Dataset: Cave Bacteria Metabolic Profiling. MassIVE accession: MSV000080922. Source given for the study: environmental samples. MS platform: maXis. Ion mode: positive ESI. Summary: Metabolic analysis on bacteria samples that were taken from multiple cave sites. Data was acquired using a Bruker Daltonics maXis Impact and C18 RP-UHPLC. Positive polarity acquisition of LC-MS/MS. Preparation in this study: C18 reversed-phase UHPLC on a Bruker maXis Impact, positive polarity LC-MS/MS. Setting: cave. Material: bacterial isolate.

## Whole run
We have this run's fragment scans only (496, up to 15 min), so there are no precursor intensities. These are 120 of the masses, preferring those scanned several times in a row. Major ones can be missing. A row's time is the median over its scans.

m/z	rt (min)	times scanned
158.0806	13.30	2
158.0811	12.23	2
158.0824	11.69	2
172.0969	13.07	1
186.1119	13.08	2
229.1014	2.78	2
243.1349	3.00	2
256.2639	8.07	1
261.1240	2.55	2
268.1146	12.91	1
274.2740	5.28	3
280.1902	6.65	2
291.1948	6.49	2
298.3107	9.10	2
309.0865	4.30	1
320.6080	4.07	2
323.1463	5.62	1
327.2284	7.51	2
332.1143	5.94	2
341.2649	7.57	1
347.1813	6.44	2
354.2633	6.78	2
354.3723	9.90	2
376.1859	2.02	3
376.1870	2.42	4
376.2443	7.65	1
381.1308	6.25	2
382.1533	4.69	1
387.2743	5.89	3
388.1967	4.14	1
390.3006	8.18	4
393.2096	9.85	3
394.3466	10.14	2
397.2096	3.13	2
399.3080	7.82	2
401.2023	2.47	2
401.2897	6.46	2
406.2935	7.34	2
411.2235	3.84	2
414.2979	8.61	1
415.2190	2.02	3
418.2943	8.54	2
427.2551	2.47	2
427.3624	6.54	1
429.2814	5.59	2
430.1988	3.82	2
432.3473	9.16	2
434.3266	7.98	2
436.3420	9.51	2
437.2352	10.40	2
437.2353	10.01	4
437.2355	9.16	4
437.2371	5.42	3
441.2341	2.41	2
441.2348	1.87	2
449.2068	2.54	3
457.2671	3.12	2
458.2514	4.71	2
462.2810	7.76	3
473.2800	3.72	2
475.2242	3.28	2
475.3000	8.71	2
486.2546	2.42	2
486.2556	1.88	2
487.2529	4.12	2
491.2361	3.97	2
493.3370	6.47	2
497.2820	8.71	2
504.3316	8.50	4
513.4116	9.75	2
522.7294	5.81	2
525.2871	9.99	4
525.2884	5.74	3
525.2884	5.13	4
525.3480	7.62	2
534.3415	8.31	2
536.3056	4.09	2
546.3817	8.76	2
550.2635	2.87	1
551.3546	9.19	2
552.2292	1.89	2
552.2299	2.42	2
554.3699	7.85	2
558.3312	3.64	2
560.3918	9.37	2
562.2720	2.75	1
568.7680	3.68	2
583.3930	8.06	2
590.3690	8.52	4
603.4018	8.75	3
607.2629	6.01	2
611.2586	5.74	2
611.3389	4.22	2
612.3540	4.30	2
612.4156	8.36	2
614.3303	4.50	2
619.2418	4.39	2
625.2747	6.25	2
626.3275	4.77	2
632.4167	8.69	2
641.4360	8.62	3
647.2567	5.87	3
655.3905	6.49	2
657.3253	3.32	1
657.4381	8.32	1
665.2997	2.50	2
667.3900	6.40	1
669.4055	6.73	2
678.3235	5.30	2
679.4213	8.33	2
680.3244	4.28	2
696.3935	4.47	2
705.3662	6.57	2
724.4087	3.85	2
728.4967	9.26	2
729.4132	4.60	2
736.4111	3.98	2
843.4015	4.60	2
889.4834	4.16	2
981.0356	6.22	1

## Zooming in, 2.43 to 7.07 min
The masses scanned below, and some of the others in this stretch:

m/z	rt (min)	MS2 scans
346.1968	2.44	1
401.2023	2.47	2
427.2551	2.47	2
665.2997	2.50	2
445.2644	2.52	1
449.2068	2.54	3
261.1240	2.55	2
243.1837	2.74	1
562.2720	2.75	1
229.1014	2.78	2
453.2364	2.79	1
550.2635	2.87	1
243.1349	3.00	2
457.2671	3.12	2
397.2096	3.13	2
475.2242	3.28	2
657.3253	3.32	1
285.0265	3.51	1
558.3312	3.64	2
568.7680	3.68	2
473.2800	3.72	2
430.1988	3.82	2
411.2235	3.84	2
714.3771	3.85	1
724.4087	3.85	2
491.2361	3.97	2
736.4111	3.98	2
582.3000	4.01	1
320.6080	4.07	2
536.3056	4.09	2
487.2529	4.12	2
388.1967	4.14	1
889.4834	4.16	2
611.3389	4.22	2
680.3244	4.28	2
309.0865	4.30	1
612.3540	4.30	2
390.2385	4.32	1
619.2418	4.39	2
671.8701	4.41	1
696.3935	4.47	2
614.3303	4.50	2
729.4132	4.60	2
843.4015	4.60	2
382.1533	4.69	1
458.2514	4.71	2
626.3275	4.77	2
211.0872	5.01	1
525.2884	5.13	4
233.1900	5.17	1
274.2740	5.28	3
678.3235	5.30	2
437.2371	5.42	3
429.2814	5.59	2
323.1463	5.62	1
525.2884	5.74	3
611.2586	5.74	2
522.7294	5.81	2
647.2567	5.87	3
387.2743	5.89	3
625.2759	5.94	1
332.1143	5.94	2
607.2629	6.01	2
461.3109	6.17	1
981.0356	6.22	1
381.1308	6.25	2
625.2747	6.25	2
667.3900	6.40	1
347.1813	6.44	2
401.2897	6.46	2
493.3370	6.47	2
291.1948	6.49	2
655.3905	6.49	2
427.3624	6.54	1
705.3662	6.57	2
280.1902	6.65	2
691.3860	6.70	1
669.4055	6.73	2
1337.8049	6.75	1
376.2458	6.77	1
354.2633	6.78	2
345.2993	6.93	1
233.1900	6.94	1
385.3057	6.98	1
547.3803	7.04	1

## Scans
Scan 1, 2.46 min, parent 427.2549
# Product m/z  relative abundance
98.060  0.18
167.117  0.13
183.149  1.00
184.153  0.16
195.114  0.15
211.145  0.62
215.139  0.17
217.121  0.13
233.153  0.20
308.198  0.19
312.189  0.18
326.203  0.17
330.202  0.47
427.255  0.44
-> Likely formula C20H34N4O6 ([M+H]+, ion C20H35N4O6+). This scan alone may not settle the call.
Peak assignments: 98.060: C5H8NO+ | 167.117: C9H15N2O+ | 183.149: C10H19N2O+ | 195.114: C10H15N2O2+ | 211.145: C11H19N2O2+ | 215.139: C10H19N2O3+ | 308.198: C16H26N3O3+ | 312.189: C15H26N3O4+ | 330.202: C15H28N3O5+ | 427.255: C20H35N4O6+ precursor

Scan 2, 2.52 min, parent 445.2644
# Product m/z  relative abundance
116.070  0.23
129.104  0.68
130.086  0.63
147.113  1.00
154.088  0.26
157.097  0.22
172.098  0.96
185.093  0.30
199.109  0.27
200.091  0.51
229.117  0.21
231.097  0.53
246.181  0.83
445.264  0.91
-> By mass alone: 129.104 C6H13N2O+, 116.070 C5H10NO2+.

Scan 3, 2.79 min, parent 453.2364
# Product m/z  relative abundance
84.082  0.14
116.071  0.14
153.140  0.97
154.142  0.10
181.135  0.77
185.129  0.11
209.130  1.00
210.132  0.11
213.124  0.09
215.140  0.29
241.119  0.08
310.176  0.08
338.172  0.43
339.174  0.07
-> Likely formula C21H32N4O7 ([M+H]+, ion C21H33N4O7+). Likely class: Polypeptides.
Peak assignments: 84.082: C5H10N+ | 116.071: C5H10NO2+ | 153.140: C9H17N2+ | 181.135: C10H17N2O+ | 185.129: C9H17N2O2+ | 209.130: C11H17N2O2+ | 213.124: C10H17N2O3+ | 215.140: C10H19N2O3+ | 241.119: C11H17N2O4+ | 310.176: C15H24N3O4+ | 338.172: C16H24N3O5+

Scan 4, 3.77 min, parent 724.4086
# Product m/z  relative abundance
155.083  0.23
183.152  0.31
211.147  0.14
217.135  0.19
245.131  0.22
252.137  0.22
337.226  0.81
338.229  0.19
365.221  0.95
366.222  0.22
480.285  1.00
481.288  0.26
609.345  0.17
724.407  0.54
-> Likely formula C37H53N7O8 ([M+H]+, ion C37H54N7O8+). This scan alone may not settle the call.
Ranked candidates for C37H53N7O8 [M+H]+: CCC(C)C(NC(=O)C1CCCN1C(=O)CNC(=O)C1CCCN1C(=O)C(Cc1ccccc1)NC(=O)C1CCCN1)C(=O)N1CCCC1C(=O)O (in silico), p=0.11 | something else, p=0.89
Peak assignments: 155.083: C7H11N2O2+ | 217.135: C13H17N2O+ | 724.407: C37H54N7O8+ precursor

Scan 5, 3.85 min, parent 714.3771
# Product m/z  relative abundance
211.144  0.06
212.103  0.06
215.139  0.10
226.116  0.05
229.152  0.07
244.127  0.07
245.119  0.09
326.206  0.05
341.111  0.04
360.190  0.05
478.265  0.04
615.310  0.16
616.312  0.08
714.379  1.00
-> Likely formula C33H53N7O9 ([M+Na]+, ion C33H53N7NaO9+). Another ion of the same compound would help confirm this.

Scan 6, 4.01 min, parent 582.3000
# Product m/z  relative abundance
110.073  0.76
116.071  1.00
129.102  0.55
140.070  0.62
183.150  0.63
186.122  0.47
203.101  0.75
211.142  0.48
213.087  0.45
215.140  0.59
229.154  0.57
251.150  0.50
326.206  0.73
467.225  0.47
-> By mass alone: 116.071 C5H10NO2+.

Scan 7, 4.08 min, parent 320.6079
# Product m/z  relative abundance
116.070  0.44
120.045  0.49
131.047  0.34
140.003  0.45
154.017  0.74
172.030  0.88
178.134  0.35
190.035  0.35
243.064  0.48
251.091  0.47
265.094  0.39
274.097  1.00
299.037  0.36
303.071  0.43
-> By mass alone: 116.070 C5H10NO2+.

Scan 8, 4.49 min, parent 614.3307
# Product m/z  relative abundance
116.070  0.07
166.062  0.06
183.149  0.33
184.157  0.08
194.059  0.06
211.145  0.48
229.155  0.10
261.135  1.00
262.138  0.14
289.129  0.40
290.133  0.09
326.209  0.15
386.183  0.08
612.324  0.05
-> Tentative composition C30H44N7O7+.
Peak assignments: 116.070: C5H10NO2+ | 166.062: C7H8N3O2+ | 183.149: C10H19N2O+ | 184.157: C8H18N5+ | 194.059: C13H8NO+ | 211.145: C11H19N2O2+ | 229.155: C11H21N2O3+

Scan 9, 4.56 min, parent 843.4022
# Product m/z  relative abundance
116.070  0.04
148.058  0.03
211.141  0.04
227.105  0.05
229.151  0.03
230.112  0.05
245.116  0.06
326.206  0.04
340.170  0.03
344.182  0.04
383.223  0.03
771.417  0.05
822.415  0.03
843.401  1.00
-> Likely formula C41H56N8O10 ([M+Na]+, ion C41H56N8NaO10+). Another ion of the same compound would help confirm this.
Peak assignments: 116.070: C5H10NO2+ | 843.401: C41H56N8NaO10+ precursor

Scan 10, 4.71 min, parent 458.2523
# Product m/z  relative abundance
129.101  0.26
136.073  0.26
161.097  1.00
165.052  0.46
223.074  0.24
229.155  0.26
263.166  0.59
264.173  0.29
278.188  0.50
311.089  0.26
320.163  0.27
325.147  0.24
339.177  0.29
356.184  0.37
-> Likely formula C26H35NO6 ([M+H]+, ion C26H36NO6+). This scan alone may not settle the call.
Peak assignments: 161.097: C11H13O+ | 223.074: C15H11O2+ | 263.166: C16H23O3+ | 356.184: C21H26NO4+

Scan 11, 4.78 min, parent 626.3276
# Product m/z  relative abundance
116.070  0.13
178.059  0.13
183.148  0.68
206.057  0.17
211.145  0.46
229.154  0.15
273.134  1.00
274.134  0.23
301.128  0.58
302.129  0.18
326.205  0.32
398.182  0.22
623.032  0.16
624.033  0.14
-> Likely formula C31H43N7O7 ([M+H]+, ion C31H44N7O7+).
Peak assignments: 116.070: C5H10NO2+ | 183.148: C10H19N2O+ | 206.057: C9H8N3O3+ | 211.145: C11H19N2O2+ | 229.154: C11H21N2O3+

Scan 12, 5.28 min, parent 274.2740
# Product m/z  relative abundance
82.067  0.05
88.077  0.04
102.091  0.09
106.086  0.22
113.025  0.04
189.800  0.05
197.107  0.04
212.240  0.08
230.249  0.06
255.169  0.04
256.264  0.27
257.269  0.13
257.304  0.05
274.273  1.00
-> Tentative composition C16H36NO2+.

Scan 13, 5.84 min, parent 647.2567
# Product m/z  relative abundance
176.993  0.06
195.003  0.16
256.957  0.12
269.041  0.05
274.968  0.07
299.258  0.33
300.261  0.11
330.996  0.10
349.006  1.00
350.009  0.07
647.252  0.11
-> Likely formula C24H50O14P2 ([M+Na]+, ion C24H50NaO14P2+).
Ranked candidates for C24H50O14P2 [M+Na]+: CCC(C)CCCCCCCCCCC(=O)OCC(O)COP(=O)(O)OCC(O)COP(=O)(O)OCC(O)CO (in silico), p=0.14 | CCCCCCCCCCCCCCC(=O)OCC(O)COP(=O)(O)OCC(O)COP(=O)(O)OCC(O)CO (in silico), p=0.04 | something else, p=0.82
Peak assignments: 299.258: C18H35O3+ | 647.252: C24H50NaO14P2+ precursor

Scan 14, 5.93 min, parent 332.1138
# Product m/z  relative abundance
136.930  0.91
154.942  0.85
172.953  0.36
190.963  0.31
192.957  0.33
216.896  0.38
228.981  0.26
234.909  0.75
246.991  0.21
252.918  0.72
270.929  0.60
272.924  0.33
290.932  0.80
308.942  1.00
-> No confident match or formula.

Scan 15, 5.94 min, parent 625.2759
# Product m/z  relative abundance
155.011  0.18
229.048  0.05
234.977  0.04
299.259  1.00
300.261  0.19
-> Elutes with scan 13, and the two masses fit one molecule, C24H50O14P2, as [M+Na]+ there and [M+H]+ here. So this ion is probably C24H51O14P2+.
Peak assignments: 299.259: C18H35O3+

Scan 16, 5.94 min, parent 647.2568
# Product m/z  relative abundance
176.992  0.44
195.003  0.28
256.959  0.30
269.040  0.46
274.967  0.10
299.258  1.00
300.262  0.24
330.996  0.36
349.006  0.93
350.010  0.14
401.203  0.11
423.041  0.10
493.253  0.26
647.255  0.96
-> Likely formula C24H50O14P2 ([M+Na]+, ion C24H50NaO14P2+).
Ranked candidates for C24H50O14P2 [M+Na]+: CCC(C)CCCCCCCCCCC(=O)OCC(O)COP(=O)(O)OCC(O)COP(=O)(O)OCC(O)CO (in silico), p=0.07 | CCCCCCCCCCCCCCC(=O)OCC(O)COP(=O)(O)OCC(O)COP(=O)(O)OCC(O)CO (in silico), p=0.03 | something else, p=0.90
Peak assignments: 176.992: C3H7NaO5P+ | 195.003: C3H9NaO6P+ | 299.258: C18H35O3+ | 647.255: C24H50NaO14P2+ precursor

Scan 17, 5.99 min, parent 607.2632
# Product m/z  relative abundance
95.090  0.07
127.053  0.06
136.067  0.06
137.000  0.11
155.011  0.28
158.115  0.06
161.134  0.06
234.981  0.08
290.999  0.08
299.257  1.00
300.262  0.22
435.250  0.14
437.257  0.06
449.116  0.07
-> Tentative composition C24H49O13P2+. This scan alone may not settle the call.
Ranked candidates for C24H48O13P2 [M+H]+: CCCCCCCCCCCCCCC(=O)OCC(COP(=O)(O)OCC(O)COP(=O)(O)O)OC(=O)CC, p=0.12 | CCC(=O)OC(COC(=O)CCCCCCCCCCCC(C)C)COP(=O)(O)OCC(O)COP(=O)(O)O, p=0.10 | CCC(=O)OCC(COP(=O)(O)OCC(O)COP(=O)(O)O)OC(=O)CCCCCCCCCCCC(C)C, p=0.06 | CCCCCCCCCCCCC(=O)OCC(COP(=O)(O)OCC(O)COP(=O)(O)O)OC(=O)CCCC, p=0.06 | CCCCCCCCCCCCCCC(=O)OC(COC(=O)CC)COP(=O)(O)OCC(O)COP(=O)(O)O, p=0.03 | something else, p=0.63
Peak assignments: 137.000: C3H6O4P+ | 155.011: C3H8O5P+ | 161.134: C12H17+ | 299.257: C18H35O3+ | 435.250: C21H40O7P+ | 437.257: C21H43O5P2+

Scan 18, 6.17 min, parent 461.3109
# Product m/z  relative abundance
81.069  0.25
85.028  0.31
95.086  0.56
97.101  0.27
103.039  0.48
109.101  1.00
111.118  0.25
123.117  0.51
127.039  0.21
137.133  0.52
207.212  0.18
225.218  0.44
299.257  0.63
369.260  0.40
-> Tentative composition C24H45O8+.
Peak assignments: 81.069: C6H9+ | 85.028: C4H5O2+ | 95.086: C7H11+ | 97.101: C7H13+ | 103.039: C4H7O3+ | 109.101: C8H13+ | 111.118: C8H15+ | 123.117: C9H15+ | 127.039: C6H7O3+ | 137.133: C10H17+ | 207.212: C15H27+ | 299.257: C18H35O3+ | 369.260: C21H37O5+

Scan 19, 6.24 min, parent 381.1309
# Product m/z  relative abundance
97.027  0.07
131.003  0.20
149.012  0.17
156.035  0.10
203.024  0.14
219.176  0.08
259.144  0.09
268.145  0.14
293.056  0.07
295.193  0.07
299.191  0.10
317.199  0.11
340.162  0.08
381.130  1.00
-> Candidate ion formulas, none certain: C18H25N2O3S2+, score 0.11.

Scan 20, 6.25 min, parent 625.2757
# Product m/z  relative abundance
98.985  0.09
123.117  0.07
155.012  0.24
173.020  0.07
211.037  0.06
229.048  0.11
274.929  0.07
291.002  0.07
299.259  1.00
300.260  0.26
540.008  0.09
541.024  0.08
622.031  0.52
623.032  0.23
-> Likely formula C24H50O14P2 ([M+H]+, ion C24H51O14P2+). Likely class: Glycerophospholipids.
Peak assignments: 98.985: H4O4P+ | 123.117: C9H15+ | 173.020: C3H10O6P+ | 299.259: C18H35O3+

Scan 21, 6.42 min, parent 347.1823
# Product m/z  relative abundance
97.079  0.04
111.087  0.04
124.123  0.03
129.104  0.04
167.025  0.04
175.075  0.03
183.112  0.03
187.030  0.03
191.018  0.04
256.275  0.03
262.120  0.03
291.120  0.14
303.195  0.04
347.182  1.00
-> Tentative composition C18H28NaO5+. Another ion of the same compound would help confirm this.

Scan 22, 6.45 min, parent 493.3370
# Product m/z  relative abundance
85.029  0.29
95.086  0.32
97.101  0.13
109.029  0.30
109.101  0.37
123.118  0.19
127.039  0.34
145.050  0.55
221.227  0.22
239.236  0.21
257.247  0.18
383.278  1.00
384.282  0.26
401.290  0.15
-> [M+H]+ of C25H48O9; a weak lead is CCCCCCCCCCCCCCCC(=O)OCC1OC(OCC(O)CO)C(O)C(O)C1O or something close to it.
Peak assignments: 85.029: C4H5O2+ | 95.086: C7H11+ | 97.101: C7H13+ | 109.029: C6H5O2+ | 109.101: C8H13+ | 123.118: C9H15+ | 127.039: C6H7O3+ | 145.050: C6H9O4+ | 221.227: C16H29+ | 239.236: C16H31O+ | 257.247: C16H33O2+ | 383.278: C22H39O5+ | 401.290: C22H41O6+

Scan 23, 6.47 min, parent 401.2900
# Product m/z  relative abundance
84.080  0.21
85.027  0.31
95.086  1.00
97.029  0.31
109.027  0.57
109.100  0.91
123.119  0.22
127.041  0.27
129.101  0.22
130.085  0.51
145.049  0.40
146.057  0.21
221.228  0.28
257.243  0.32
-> Candidate ion formulas, none certain: C23H37N4O2+, score 0.25. Mass differences fit C6H12O6 to 221.228. By mass alone: 123.119 C9H15+, 84.080 C5H10N+. Often a marker: 84.080 (lysine or pipecolate immonium); isomers are possible.

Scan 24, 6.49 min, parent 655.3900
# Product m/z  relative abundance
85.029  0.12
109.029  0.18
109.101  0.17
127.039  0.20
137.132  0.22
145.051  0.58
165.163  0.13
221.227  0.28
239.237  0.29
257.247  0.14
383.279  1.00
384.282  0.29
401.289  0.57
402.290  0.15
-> Tentative composition C31H59O14+.
Peak assignments: 85.029: C4H5O2+ | 109.029: C6H5O2+ | 109.101: C8H13+ | 127.039: C6H7O3+ | 137.132: C10H17+ | 145.051: C6H9O4+ | 165.163: C12H21+ | 221.227: C16H29+ | 239.237: C16H31O+ | 257.247: C16H33O2+ | 383.279: C22H39O5+ | 401.289: C22H41O6+

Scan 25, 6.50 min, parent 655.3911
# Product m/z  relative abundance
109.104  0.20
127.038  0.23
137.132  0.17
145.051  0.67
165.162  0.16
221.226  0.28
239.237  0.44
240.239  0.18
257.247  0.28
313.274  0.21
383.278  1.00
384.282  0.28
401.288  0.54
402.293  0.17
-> Tentative composition C31H59O14+.
Peak assignments: 127.038: C6H7O3+ | 137.132: C10H17+ | 145.051: C6H9O4+ | 221.226: C16H29+ | 239.237: C16H31O+ | 257.247: C16H33O2+ | 313.274: C19H37O3+ | 383.278: C22H39O5+ | 401.288: C22H41O6+

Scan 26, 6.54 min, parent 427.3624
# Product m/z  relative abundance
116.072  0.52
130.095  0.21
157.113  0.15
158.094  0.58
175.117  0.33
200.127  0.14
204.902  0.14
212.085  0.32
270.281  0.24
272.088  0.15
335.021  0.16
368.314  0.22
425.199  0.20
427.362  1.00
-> Tentative composition C23H47N4O3+.

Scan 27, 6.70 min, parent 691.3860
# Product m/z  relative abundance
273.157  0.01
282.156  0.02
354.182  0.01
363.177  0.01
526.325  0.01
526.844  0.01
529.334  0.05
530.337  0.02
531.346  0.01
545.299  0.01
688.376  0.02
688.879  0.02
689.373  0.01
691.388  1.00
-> Tentative composition C32H60NaO14+.
Peak assignments: 529.334: C26H50NaO9+ | 531.346: C26H52NaO9+ | 545.299: C25H46NaO11+ | 691.388: C32H60NaO14+ precursor

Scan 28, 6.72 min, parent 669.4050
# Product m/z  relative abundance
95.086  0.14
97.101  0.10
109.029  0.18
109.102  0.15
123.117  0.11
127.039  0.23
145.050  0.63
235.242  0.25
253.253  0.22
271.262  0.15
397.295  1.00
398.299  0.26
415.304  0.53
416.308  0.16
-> Tentative composition C32H61O14+.
Peak assignments: 95.086: C7H11+ | 97.101: C7H13+ | 109.029: C6H5O2+ | 109.102: C8H13+ | 123.117: C9H15+ | 127.039: C6H7O3+ | 145.050: C6H9O4+ | 235.242: C17H31+ | 253.253: C17H33O+ | 271.262: C17H35O2+ | 397.295: C23H41O5+ | 415.304: C23H43O6+

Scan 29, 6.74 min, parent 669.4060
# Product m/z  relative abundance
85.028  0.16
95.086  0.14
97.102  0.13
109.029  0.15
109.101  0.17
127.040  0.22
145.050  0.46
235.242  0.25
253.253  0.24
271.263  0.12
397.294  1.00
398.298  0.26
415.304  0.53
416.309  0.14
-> Tentative composition C32H61O14+.
Peak assignments: 85.028: C4H5O2+ | 95.086: C7H11+ | 97.102: C7H13+ | 109.029: C6H5O2+ | 109.101: C8H13+ | 127.040: C6H7O3+ | 145.050: C6H9O4+ | 235.242: C17H31+ | 253.253: C17H33O+ | 271.263: C17H35O2+ | 397.294: C23H41O5+ | 415.304: C23H43O6+

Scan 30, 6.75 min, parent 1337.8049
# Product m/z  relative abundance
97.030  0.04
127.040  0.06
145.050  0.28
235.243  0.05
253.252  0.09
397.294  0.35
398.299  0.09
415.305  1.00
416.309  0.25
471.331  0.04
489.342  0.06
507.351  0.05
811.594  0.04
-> Tentative composition C64H121O28+.
Peak assignments: 97.030: C5H5O2+ | 127.040: C6H7O3+ | 145.050: C6H9O4+ | 235.243: C17H31+ | 253.252: C17H33O+

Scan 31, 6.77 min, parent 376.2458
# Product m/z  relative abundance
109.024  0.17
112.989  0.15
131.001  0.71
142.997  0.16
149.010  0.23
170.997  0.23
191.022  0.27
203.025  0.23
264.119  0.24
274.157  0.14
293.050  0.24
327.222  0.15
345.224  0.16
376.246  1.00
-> Tentative composition C20H35NNaO4+. Another ion of the same compound would help confirm this.

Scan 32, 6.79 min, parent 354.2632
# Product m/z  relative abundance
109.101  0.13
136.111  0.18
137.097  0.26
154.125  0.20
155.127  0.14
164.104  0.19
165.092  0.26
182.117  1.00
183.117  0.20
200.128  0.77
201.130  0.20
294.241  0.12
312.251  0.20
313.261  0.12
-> Composition C20H36NO4+; not identified further. This scan alone may not settle the call.
Peak assignments: 109.101: C8H13+ | 136.111: C9H14N+ | 137.097: C9H13O+ | 165.092: C10H13O2+ | 182.117: C10H16NO2+ | 183.117: C14H15+ | 200.128: C10H18NO3+ | 294.241: C18H32NO2+ | 312.251: C18H34NO3+

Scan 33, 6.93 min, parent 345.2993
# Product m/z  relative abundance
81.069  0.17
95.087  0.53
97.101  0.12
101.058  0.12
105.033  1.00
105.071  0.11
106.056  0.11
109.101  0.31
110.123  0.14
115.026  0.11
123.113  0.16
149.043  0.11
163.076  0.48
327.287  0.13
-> Tentative composition C20H41O4+.

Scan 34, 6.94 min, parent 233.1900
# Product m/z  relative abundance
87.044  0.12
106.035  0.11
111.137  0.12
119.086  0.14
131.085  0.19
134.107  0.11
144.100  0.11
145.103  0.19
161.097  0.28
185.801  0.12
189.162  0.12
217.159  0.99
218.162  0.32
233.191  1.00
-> Tentative composition C16H25O+.

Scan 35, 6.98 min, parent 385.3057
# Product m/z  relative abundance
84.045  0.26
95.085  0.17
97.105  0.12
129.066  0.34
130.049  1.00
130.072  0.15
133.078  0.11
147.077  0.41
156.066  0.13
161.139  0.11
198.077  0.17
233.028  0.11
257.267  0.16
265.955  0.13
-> [M+H]+ of C21H40N2O4; probably Gln-C16:0, CCCCCCCCCCCCCCCC(=O)NC(CCC(N)=O)C(=O)O or a near isomer. Likely class: Carboxylic acids and derivatives.
Ranked candidates for C21H40N2O4 [M+H]+: Gln-C16:0, CCCCCCCCCCCCCCCC(=O)NC(CCC(N)=O)C(=O)O, p=0.43 | CCCCC(C(=O)NC(CCC(N)=O)C(=O)O)C(C)(CCCC)CCCC, p=0.04 | something else, p=0.53
Peak assignments: 84.045: C4H6NO+ | 95.085: C7H11+ | 129.066: C5H9N2O2+ | 130.049: C5H8NO3+ | 133.078: C8H9N2+ | 147.077: C5H11N2O3+ | 156.066: C7H10NO3+ | 198.077: C9H12NO4+

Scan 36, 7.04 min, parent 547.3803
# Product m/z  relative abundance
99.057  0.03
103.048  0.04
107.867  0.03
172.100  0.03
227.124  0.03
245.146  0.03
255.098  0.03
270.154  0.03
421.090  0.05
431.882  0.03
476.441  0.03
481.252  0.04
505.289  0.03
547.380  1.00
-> Tentative composition C27H56NaO9+. Another ion of the same compound would help confirm this.

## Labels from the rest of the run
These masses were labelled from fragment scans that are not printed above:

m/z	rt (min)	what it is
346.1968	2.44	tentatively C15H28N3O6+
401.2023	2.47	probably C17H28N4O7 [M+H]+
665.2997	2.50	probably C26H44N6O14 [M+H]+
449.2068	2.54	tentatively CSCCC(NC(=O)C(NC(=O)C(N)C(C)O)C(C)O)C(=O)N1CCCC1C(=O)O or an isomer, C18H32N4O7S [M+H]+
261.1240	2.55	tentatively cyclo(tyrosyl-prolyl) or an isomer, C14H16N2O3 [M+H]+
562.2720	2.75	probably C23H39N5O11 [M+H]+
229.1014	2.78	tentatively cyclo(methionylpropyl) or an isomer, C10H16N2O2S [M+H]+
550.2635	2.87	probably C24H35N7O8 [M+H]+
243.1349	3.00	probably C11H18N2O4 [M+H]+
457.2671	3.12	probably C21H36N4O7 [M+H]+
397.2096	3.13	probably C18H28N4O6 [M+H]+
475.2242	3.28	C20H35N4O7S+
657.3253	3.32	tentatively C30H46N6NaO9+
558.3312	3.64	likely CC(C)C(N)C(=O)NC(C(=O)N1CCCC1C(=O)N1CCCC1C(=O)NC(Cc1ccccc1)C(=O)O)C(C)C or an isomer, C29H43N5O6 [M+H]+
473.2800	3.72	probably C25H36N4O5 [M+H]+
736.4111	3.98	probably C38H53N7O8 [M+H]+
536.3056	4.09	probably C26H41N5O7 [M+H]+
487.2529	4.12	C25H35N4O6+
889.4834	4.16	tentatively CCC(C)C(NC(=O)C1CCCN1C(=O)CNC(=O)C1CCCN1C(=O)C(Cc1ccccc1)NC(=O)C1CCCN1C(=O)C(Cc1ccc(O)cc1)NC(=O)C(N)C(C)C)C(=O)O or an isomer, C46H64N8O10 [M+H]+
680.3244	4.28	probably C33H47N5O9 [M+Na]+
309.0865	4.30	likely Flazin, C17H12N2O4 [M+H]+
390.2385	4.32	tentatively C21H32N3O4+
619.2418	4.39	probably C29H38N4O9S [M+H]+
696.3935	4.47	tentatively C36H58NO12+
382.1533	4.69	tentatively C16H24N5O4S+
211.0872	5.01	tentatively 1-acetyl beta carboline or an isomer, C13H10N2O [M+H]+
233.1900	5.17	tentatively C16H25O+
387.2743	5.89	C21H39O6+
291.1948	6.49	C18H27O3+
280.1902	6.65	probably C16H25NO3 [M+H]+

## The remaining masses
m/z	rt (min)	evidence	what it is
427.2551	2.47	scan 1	probably C20H34N4O6 [M+H]+
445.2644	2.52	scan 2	not assigned
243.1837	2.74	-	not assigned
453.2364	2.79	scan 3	probably C21H32N4O7 [M+H]+
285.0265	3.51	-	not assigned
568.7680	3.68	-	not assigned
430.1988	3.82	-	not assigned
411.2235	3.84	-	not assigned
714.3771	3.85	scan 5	probably C33H53N7O9 [M+Na]+
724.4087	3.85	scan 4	probably C37H53N7O8 [M+H]+
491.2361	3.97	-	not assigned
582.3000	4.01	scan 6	not assigned
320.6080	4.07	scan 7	not assigned
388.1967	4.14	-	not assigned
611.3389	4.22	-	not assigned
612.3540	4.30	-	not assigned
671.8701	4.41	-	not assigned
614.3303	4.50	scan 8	tentatively C30H44N7O7+
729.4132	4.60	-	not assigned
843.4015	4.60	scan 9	probably C41H56N8O10 [M+Na]+
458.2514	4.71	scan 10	probably C26H35NO6 [M+H]+
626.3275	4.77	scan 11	probably C31H43N7O7 [M+H]+
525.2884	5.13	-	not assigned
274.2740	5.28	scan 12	tentatively C16H36NO2+
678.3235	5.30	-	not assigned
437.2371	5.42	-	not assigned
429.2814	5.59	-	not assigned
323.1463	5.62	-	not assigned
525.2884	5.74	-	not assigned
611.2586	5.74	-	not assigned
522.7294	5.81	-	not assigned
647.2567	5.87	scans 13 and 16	probably C24H50O14P2 [M+Na]+
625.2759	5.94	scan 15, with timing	probably [M+H]+ of the molecule that gives 647.2567 (C24H50O14P2)
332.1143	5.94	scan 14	not assigned
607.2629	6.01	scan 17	tentatively C24H49O13P2+
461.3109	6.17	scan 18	tentatively C24H45O8+
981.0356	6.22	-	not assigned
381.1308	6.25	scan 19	not assigned
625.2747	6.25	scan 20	probably C24H50O14P2 [M+H]+
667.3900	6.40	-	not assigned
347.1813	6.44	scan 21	tentatively C18H28NaO5+
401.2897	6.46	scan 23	not assigned
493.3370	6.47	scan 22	tentatively CCCCCCCCCCCCCCCC(=O)OCC1OC(OCC(O)CO)C(O)C(O)C1O or an isomer, C25H48O9 [M+H]+
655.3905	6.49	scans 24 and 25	tentatively C31H59O14+
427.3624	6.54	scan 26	tentatively C23H47N4O3+
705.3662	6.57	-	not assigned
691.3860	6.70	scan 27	tentatively C32H60NaO14+
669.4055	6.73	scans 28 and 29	tentatively C32H61O14+
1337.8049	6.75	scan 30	tentatively C64H121O28+
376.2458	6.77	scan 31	tentatively C20H35NNaO4+
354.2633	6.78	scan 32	probably C20H36NO4+
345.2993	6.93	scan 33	tentatively C20H41O4+
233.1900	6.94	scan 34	tentatively C16H25O+
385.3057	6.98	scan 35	likely Gln-C16:0 or an isomer, C21H40N2O4 [M+H]+
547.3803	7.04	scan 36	tentatively C27H56NaO9+

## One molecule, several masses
- At 5.87 min, 2 masses probably come from one molecule, C24H50O14P2: 647.2567 [M+Na]+ and 625.2759 [M+H]+.